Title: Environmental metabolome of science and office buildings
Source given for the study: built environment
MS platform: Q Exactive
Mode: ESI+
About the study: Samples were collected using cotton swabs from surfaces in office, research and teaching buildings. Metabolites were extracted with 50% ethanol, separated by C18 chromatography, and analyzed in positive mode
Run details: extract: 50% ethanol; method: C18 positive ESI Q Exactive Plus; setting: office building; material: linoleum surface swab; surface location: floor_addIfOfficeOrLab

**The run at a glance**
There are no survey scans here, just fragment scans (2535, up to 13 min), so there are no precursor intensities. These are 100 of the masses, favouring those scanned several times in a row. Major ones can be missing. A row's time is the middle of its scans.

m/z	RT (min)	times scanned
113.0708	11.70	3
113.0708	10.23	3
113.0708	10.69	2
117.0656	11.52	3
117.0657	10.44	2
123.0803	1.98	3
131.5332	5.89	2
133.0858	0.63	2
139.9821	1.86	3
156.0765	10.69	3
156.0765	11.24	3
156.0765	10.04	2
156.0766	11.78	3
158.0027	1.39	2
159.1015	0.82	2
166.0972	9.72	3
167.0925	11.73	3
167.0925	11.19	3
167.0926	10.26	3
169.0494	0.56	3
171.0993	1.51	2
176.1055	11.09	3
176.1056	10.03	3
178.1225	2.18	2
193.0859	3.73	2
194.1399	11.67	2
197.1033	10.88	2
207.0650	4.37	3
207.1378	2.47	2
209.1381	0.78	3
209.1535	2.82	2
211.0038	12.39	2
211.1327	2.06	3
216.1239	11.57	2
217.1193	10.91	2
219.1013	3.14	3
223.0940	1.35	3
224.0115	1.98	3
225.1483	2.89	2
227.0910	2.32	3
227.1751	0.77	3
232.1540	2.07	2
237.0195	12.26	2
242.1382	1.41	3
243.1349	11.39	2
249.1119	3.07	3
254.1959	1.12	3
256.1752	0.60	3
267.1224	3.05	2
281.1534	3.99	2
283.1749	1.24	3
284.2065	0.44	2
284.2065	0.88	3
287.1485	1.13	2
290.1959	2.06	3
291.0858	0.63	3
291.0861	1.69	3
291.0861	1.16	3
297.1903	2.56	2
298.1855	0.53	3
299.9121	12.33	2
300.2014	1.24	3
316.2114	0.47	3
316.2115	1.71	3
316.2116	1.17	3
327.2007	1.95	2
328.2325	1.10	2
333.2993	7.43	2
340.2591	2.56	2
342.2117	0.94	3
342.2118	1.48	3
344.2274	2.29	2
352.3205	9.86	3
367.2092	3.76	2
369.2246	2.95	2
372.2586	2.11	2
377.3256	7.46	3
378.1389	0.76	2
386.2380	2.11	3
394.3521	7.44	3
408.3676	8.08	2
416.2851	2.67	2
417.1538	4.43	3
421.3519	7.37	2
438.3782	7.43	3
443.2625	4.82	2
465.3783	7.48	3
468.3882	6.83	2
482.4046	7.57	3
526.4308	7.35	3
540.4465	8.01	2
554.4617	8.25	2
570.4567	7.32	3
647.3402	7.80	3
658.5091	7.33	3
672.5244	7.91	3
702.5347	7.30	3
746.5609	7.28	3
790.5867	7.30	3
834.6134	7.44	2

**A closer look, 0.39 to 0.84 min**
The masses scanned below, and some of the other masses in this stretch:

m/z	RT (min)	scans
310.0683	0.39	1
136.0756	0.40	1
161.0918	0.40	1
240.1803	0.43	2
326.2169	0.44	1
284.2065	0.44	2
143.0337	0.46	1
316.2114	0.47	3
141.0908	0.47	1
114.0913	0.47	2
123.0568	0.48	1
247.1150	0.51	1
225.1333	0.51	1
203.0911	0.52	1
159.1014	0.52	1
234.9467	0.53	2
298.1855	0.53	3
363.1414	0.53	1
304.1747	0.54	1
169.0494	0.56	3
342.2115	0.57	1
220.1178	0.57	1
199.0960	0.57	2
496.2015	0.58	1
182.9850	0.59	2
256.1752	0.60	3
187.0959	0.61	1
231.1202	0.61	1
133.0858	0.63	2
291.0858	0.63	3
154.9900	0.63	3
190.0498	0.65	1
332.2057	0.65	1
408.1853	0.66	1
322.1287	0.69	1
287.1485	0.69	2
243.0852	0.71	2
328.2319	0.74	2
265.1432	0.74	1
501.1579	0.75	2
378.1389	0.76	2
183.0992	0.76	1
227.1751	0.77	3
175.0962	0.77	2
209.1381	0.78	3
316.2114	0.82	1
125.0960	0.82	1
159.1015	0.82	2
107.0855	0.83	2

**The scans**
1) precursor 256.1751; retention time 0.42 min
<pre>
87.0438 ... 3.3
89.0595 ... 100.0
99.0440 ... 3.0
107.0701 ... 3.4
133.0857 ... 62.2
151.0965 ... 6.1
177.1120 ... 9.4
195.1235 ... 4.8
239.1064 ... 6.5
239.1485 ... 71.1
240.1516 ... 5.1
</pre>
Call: Likely pentaethylene glycol, OCCOCCOCCOCCOCCO (C10H22O6, [M+NH4]+). Estimated probability 0.89. Class: Organooxygen compounds.
Ranked candidates for C10H22O6 [M+NH4]+: pentaethylene glycol, OCCOCCOCCOCCOCCO 0.89; something else 0.11
Peak formulas, by exact mass: 89.0595 C4H9O2+ from *CCOCCO; 133.0857 C6H13O3+ from *CCOCCOCCO; 151.0965 C6H15O4+ from *OCCOCCOCCO; 177.1120 C8H17O4+ from *CCOCCOCCOCCO; 239.1485 C10H23O6+

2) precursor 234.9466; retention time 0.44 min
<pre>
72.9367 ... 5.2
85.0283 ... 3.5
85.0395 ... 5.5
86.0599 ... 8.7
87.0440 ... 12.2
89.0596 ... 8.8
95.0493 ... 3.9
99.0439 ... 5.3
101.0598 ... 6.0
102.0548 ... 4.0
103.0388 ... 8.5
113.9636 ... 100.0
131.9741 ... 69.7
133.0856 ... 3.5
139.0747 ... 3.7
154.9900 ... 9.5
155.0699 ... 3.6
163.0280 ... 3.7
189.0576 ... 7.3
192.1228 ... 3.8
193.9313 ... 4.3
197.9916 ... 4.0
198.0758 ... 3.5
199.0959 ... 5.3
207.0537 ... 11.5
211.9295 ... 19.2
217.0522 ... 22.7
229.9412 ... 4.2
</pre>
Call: Reads as iron adduct ion (FeC4H7N2O4S+). Estimated probability 0.63.

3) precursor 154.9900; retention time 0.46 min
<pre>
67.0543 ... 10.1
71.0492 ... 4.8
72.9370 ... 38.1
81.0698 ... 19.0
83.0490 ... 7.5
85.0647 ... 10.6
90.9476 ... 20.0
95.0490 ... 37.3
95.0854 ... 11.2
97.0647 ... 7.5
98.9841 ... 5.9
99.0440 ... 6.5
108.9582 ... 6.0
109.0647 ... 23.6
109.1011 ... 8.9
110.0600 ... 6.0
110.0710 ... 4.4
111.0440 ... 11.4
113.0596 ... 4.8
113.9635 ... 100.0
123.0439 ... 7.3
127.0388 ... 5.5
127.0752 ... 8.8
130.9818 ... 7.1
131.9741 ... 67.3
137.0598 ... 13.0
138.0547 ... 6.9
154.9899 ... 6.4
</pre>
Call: Reads as iron adduct ion (FeC4H7N2O+). Estimated probability 0.89.

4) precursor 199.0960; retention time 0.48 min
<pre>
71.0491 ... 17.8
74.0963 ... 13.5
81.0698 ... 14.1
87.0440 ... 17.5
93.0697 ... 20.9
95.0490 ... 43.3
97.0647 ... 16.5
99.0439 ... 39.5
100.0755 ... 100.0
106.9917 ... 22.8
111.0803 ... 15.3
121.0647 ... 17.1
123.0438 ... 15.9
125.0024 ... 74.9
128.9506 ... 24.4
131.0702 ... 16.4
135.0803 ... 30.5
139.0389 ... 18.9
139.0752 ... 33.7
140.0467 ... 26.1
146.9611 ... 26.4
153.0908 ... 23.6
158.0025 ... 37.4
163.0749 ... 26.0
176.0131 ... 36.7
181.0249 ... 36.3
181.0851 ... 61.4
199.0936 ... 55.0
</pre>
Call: Losses from the precursor: H2O to 181.0851, 2 H2O to 163.0749, C2H4O2 to 139.0752, CH2O2 + H2O to 135.0803. Small ions: 153.0908 C9H13O2+, 139.0752 C8H11O2+, 139.0389 C7H7O3+, 135.0803 C9H11O+, 131.0702 C6H11O3+, 123.0438 C7H7O2+, 121.0647 C8H9O+, 111.0803 C7H11O+, 99.0439 C5H7O2+, 97.0647 C6H9O+, 95.0490 C6H7O+, 93.0697 C7H9+, 87.0440 C4H7O2+, 81.0698 C6H9+, 71.0491 C4H7O+.

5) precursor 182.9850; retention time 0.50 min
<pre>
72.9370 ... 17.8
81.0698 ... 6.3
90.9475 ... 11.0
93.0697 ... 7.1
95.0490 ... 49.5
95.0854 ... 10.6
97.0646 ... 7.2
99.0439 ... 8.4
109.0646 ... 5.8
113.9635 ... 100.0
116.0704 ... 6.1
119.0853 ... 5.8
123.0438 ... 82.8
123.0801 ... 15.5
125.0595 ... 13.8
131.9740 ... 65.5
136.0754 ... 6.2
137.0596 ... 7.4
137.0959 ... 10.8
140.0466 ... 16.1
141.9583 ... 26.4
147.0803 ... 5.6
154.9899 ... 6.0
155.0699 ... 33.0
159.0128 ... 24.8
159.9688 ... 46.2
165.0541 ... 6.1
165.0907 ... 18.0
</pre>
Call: Reads as iron adduct ion (FeC5H7N2O2+). This scan alone may not settle the call. Estimated probability 0.91.

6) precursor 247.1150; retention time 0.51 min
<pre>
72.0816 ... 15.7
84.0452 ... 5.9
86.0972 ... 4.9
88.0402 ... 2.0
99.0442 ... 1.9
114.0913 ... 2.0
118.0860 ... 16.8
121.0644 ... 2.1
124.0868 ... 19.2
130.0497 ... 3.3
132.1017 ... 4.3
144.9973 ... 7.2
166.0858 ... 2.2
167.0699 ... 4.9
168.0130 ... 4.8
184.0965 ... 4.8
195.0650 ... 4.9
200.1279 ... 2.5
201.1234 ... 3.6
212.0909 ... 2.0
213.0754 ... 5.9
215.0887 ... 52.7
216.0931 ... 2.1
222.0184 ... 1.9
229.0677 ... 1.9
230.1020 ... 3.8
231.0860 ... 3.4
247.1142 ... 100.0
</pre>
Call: Losses from the precursor: CH4O to 215.0887. Small ions: 124.0868 C6H10N3+, 118.0860 C5H12NO2+.

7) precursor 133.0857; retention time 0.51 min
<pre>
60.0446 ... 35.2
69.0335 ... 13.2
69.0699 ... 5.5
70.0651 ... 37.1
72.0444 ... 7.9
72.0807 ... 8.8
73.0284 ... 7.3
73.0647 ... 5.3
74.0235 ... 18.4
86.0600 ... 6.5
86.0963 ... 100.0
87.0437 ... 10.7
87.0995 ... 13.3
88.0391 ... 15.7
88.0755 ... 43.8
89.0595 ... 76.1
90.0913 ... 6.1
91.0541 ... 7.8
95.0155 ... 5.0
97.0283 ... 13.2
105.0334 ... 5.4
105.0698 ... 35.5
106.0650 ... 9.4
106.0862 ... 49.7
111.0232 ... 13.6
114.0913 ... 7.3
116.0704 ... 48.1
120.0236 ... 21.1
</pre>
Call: Losses from the precursor: C2H6O to 87.0437. Small ions: 89.0595 C4H9O2+, 88.0755 C4H10NO+, 88.0391 C3H6NO2+, 87.0437 C4H7O2+, 86.0600 C4H8NO+, 74.0235 C2H4NO2+, 73.0647 C4H9O+, 73.0284 C3H5O2+, 72.0807 C4H10N+, 72.0444 C3H6NO+, 70.0651 C4H8N+, 69.0699 C5H9+, 60.0446 C2H6NO+.

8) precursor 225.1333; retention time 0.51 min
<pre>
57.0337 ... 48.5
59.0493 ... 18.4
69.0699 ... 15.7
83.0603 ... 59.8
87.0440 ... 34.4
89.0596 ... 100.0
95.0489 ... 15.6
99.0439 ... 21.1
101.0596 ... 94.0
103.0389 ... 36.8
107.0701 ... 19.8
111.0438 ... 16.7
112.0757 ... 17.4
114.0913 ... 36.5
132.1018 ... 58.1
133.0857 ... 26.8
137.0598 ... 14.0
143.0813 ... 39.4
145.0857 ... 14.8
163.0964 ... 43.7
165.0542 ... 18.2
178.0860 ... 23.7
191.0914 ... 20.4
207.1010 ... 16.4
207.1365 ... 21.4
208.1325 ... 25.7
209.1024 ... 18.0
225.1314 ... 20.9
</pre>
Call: Small ions: 163.0964 C7H15O4+, 143.0813 C6H11N2O2+, 133.0857 C6H13O3+, 132.1018 C6H14NO2+, 114.0913 C6H12NO+, 112.0757 C6H10NO+, 107.0701 C4H11O3+, 89.0596 C4H9O2+, 83.0603 C4H7N2+, 59.0493 C3H7O+.

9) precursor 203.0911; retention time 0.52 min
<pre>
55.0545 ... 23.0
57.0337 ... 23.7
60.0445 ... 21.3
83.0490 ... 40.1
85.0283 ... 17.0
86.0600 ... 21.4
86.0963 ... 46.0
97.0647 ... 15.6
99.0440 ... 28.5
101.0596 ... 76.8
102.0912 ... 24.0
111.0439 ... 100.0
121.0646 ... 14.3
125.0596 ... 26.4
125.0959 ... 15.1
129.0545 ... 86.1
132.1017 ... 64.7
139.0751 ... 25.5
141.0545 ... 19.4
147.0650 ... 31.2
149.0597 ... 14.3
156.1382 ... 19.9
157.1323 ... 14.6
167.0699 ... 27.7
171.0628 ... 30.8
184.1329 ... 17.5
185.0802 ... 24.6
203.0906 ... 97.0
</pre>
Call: Losses from the precursor: H2O to 185.0802, 2 H2O to 167.0699, CH2O2 + H2O to 139.0751, C6H10O4 to 57.0337. Small ions: 147.0650 C6H11O4+, 141.0545 C7H9O3+, 129.0545 C6H9O3+, 125.0959 C8H13O+, 125.0596 C7H9O2+, 111.0439 C6H7O2+, 101.0596 C5H9O2+, 99.0440 C5H7O2+, 97.0647 C6H9O+, 86.0600 C4H8NO+, 85.0283 C4H5O2+, 83.0490 C5H7O+, 60.0445 C2H6NO+, 57.0337 C3H5O+, 55.0545 C4H7+.

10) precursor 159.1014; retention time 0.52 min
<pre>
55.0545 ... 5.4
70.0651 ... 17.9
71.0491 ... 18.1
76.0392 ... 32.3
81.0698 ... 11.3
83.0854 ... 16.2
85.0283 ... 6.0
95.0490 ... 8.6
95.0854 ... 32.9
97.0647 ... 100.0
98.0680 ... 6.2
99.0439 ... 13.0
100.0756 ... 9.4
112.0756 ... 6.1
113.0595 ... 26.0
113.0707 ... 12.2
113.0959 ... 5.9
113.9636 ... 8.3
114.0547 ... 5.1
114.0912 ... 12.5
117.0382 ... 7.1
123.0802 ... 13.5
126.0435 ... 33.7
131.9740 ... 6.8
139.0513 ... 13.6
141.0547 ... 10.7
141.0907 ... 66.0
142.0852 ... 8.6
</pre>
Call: Losses from the precursor: H2O to 141.0907, 2 H2O to 123.0802, C2H6O to 113.0595, CH2O2 + H2O to 95.0854. Small ions: 141.0907 C8H13O2+, 114.0912 C6H12NO+, 114.0547 C5H8NO2+, 113.0959 C7H13O+, 113.0707 C5H9N2O+, 113.0595 C6H9O2+, 112.0756 C6H10NO+, 100.0756 C5H10NO+, 99.0439 C5H7O2+, 97.0647 C6H9O+, 95.0854 C7H11+, 85.0283 C4H5O2+, 83.0854 C6H11+, 81.0698 C6H9+, 71.0491 C4H7O+, 55.0545 C4H7+.

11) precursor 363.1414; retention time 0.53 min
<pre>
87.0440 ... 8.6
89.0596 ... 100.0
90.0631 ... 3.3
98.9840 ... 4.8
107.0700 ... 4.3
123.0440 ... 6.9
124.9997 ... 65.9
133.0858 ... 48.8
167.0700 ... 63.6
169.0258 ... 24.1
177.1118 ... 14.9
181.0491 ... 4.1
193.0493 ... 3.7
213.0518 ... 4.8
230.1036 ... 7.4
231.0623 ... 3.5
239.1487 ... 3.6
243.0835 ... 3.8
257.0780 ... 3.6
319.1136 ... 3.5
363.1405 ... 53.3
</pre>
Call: Ion C12H28O10P+, likely [M+H]+ of C12H27O10P; structure open. Estimated probability 0.82.
Ranked candidates for C12H27O10P [M+H]+: hexaethylene glycol monophosphate, O=P(O)(O)OCCOCCOCCOCCOCCOCCO 0.45; bis[2-[2-(2-hydroxyethoxy)ethoxy]ethyl] hydrogen phosphate, O=P(O)(OCCOCCOCCO)OCCOCCOCCO 0.04; something else 0.51
Peak formulas, by exact mass: 87.0440 C4H7O2+; 89.0596 C4H9O2+; 98.9840 H4O4P+; 107.0700 C4H11O3+; 123.0440 C7H7O2+; 124.9997 C2H6O4P+; 133.0858 C6H13O3+; 167.0700 C9H11O3+; 169.0258 C4H10O5P+; 177.1118 C8H17O4+; 181.0491 C9H9O4+; 213.0518 C6H14O6P+; 363.1405 C12H28O10P+ precursor

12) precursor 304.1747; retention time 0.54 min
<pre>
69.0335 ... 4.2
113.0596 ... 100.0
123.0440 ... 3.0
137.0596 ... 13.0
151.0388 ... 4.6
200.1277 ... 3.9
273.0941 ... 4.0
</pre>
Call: Likely C=C(C)C(=O)OCCOCCOCCOC(=O)C(=C)C (C14H22O6, [M+NH4]+). Estimated probability 0.73. Class: Carboxylic acids and derivatives.
Ranked candidates for C14H22O6 [M+NH4]+: C=C(C)C(=O)OCCOCCOCCOC(=O)C(=C)C 0.73; something else 0.27
Peak formulas, by exact mass: 69.0335 C4H5O+ from *C(=O)C(=C)C; 113.0596 C6H9O2+ from *CCOC(=O)C(=C)C; 137.0596 C8H9O2+; 151.0388 C8H7O3+

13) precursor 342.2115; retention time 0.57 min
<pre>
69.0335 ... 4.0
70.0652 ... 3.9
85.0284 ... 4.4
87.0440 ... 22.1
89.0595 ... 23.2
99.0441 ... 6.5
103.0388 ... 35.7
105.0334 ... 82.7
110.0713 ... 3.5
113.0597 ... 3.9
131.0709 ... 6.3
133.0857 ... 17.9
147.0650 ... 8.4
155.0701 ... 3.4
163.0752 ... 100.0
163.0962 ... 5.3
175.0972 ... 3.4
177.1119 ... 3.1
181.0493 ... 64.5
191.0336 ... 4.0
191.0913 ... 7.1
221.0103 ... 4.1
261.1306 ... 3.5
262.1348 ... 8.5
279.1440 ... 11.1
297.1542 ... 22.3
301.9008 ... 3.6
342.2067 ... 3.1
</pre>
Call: Ion C14H32NO8+, likely [M+NH4]+ of C14H28O8; structure open. This scan alone may not settle the call. Estimated probability 0.81.
Ranked candidates for C14H28O8 [M+NH4]+: CCOC(=O)COCCOCCOCCOCCOCCO 0.10; something else 0.90
Peak formulas, by exact mass: 69.0335 C4H5O+; 85.0284 C4H5O2+; 87.0440 C4H7O2+; 89.0595 C4H9O2+; 99.0441 C5H7O2+; 103.0388 C4H7O3+; 105.0334 C7H5O+; 131.0709 C6H11O3+; 133.0857 C6H13O3+; 147.0650 C6H11O4+; 163.0752 C10H11O2+; 163.0962 C7H15O4+; 181.0493 C9H9O4+; 279.1440 C12H23O7+; 297.1542 C12H25O8+

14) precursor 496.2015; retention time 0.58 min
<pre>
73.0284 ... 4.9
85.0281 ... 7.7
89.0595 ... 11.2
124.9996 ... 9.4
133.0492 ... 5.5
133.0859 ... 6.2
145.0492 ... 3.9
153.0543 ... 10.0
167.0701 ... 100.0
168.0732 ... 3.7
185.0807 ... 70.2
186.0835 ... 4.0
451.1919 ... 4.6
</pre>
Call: [M+NH4]+ of C20H30O13; probably COc1cc(OC2OC(COC3OCC(O)C(O)C3O)C(O)C(O)C2O)cc(OC)c1OC or a near isomer. Estimated probability 0.73. Class: Organooxygen compounds.
Peak formulas, by exact mass: 73.0284 C3H5O2+; 85.0281 C4H5O2+; 89.0595 C4H9O2+; 133.0492 C5H9O4+; 133.0859 C6H13O3+; 153.0543 C8H9O3+; 167.0701 C9H11O3+; 185.0807 C9H13O4+

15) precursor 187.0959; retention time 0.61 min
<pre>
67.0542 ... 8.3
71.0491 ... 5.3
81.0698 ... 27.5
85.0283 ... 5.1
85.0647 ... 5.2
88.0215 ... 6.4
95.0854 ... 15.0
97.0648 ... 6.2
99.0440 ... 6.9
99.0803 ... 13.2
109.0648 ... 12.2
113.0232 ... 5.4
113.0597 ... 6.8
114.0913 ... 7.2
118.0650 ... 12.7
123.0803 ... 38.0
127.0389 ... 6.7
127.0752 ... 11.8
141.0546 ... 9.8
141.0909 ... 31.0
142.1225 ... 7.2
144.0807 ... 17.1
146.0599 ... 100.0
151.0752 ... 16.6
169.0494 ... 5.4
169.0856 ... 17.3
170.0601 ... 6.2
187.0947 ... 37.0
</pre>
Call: Ion C9H15O4+, likely [M+H]+ of C9H14O4; structure open. Estimated probability 0.86.
Peak formulas, by exact mass: 67.0542 C5H7+; 71.0491 C4H7O+; 81.0698 C6H9+; 85.0283 C4H5O2+; 85.0647 C5H9O+; 95.0854 C7H11+; 97.0648 C6H9O+; 99.0440 C5H7O2+; 99.0803 C6H11O+; 109.0648 C7H9O+; 113.0232 C5H5O3+; 113.0597 C6H9O2+; 123.0803 C8H11O+; 127.0389 C6H7O3+; 127.0752 C7H11O2+; 141.0546 C7H9O3+; 141.0909 C8H13O2+; 151.0752 C9H11O2+; 169.0856 C9H13O3+; 187.0947 C9H15O4+ precursor

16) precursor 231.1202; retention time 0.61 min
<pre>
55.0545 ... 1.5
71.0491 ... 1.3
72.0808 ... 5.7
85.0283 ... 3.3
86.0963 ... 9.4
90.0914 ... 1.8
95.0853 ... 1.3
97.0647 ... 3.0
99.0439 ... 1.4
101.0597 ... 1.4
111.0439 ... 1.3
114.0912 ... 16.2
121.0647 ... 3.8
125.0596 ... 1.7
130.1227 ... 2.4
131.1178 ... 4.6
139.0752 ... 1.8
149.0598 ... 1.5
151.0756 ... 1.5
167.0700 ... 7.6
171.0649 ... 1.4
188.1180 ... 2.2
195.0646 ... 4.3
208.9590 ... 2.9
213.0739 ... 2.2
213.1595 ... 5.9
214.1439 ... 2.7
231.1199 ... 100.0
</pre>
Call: Small ions: 171.0649 C8H11O4+, 114.0912 C6H12NO+, 95.0853 C7H11+, 90.0914 C4H12NO+, 86.0963 C5H12N+, 72.0808 C4H10N+, 55.0545 C4H7+.

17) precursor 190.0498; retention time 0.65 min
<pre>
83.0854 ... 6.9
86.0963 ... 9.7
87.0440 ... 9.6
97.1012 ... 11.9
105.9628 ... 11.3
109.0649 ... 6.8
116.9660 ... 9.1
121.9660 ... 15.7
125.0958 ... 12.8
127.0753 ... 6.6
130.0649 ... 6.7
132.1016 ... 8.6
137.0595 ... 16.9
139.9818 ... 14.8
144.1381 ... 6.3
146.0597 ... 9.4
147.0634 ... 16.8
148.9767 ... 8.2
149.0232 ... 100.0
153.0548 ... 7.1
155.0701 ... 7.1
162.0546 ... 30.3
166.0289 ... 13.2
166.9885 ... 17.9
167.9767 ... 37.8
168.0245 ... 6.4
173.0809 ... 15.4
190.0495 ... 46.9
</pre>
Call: Ion formula probably C10H8NO3+. This ion alone may not settle the call. Much of the strong signal is not assigned to this ion.

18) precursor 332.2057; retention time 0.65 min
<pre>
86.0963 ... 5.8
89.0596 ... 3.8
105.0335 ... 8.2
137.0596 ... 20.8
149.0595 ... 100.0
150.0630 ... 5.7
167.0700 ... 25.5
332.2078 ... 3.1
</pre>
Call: Ion formula probably C16H30NO6+. This scan alone may not settle the call. Estimated probability 0.73.
Peak formulas, by exact mass: 105.0335 C7H5O+; 137.0596 C8H9O2+; 149.0595 C9H9O2+; 167.0700 C9H11O3+; 332.2078 C16H30NO6+ precursor

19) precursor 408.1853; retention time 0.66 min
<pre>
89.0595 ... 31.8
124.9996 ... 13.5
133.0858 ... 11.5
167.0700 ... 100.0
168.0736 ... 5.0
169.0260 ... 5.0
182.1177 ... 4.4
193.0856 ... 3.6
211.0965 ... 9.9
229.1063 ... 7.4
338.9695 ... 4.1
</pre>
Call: Ion C17H30NO10+, likely [M+NH4]+ of C17H26O10; structure open. Estimated probability 0.95.
Ranked candidates for C17H26O10 [M+NH4]+: COc1cc(CC(O)CO)cc(OC)c1OC1OC(CO)C(O)C(O)C1O 0.52; Todatriol glucoside, COc1cc(CC(O)COC2OC(CO)C(O)C(O)C2O)cc(O)c1OC 0.10; COc1cc(CC(O)COC2OC(CO)C(O)C(O)C2O)cc(OC)c1O 0.06; something else 0.32
Peak formulas, by exact mass: 89.0595 C4H9O2+; 133.0858 C6H13O3+; 167.0700 C9H11O3+; 182.1177 C10H16NO2+; 211.0965 C11H15O4+; 229.1063 C11H17O5+

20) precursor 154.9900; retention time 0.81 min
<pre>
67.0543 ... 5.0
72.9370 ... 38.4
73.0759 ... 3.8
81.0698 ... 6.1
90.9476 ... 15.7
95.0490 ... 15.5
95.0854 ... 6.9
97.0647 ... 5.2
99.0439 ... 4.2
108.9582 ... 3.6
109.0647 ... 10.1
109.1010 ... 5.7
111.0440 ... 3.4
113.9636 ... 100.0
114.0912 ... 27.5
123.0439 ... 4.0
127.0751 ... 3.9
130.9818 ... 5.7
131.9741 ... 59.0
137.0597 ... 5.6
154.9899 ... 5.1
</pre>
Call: Reads as iron adduct ion (FeC4H7N2O+). Estimated probability 0.93.

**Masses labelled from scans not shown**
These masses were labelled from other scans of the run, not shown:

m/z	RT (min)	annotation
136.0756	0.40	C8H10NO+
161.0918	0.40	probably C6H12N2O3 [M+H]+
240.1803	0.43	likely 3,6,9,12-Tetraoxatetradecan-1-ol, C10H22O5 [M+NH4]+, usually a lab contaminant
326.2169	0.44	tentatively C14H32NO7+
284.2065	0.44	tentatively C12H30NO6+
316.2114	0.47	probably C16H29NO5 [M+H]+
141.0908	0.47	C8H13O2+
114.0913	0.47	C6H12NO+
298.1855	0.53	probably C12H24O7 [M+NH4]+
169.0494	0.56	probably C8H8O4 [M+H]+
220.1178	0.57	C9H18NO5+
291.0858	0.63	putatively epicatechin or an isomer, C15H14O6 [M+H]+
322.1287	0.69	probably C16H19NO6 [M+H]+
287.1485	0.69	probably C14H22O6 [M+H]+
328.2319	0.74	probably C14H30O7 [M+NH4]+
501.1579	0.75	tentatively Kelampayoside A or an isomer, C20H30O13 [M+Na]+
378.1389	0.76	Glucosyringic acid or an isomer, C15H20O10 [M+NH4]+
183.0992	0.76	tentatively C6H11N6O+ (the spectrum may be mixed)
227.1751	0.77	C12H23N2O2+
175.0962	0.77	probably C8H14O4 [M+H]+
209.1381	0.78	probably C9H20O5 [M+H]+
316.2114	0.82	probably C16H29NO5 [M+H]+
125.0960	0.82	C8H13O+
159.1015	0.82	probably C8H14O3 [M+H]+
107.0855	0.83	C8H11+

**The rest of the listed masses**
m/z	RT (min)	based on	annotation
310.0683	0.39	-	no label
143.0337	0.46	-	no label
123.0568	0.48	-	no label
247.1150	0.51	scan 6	no label
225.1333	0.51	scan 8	no label
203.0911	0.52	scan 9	no label
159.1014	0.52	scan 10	no label
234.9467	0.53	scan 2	probably an iron adduct ion
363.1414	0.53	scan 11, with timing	probably C12H27O10P [M+H]+, though it may just be [M+K]+ of the molecule that gives 342.2115 (C14H28O8)
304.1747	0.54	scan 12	likely C=C(C)C(=O)OCCOCCOCCOC(=O)C(=C)C, C14H22O6 [M+NH4]+, usually a lab contaminant
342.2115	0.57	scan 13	probably C14H28O8 [M+NH4]+
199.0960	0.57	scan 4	no label
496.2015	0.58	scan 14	likely COc1cc(OC2OC(COC3OCC(O)C(O)C3O)C(O)C(O)C2O)cc(OC)c1OC or an isomer, C20H30O13 [M+NH4]+
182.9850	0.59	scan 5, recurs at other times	probably an iron adduct ion (perhaps background, or a peak's tail)
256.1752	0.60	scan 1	likely pentaethylene glycol, C10H22O6 [M+NH4]+, usually a lab contaminant
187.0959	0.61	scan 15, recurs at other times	probably C9H14O4 [M+H]+ (perhaps background, or a peak's tail)
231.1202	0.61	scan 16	no label
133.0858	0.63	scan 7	no label
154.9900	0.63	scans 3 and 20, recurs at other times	probably an iron adduct ion (perhaps background, or a peak's tail)
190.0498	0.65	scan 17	tentatively C10H8NO3+ (the spectrum may be mixed)
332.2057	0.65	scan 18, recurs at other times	tentatively C16H30NO6+ (perhaps background, or a peak's tail)
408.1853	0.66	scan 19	probably C17H26O10 [M+NH4]+
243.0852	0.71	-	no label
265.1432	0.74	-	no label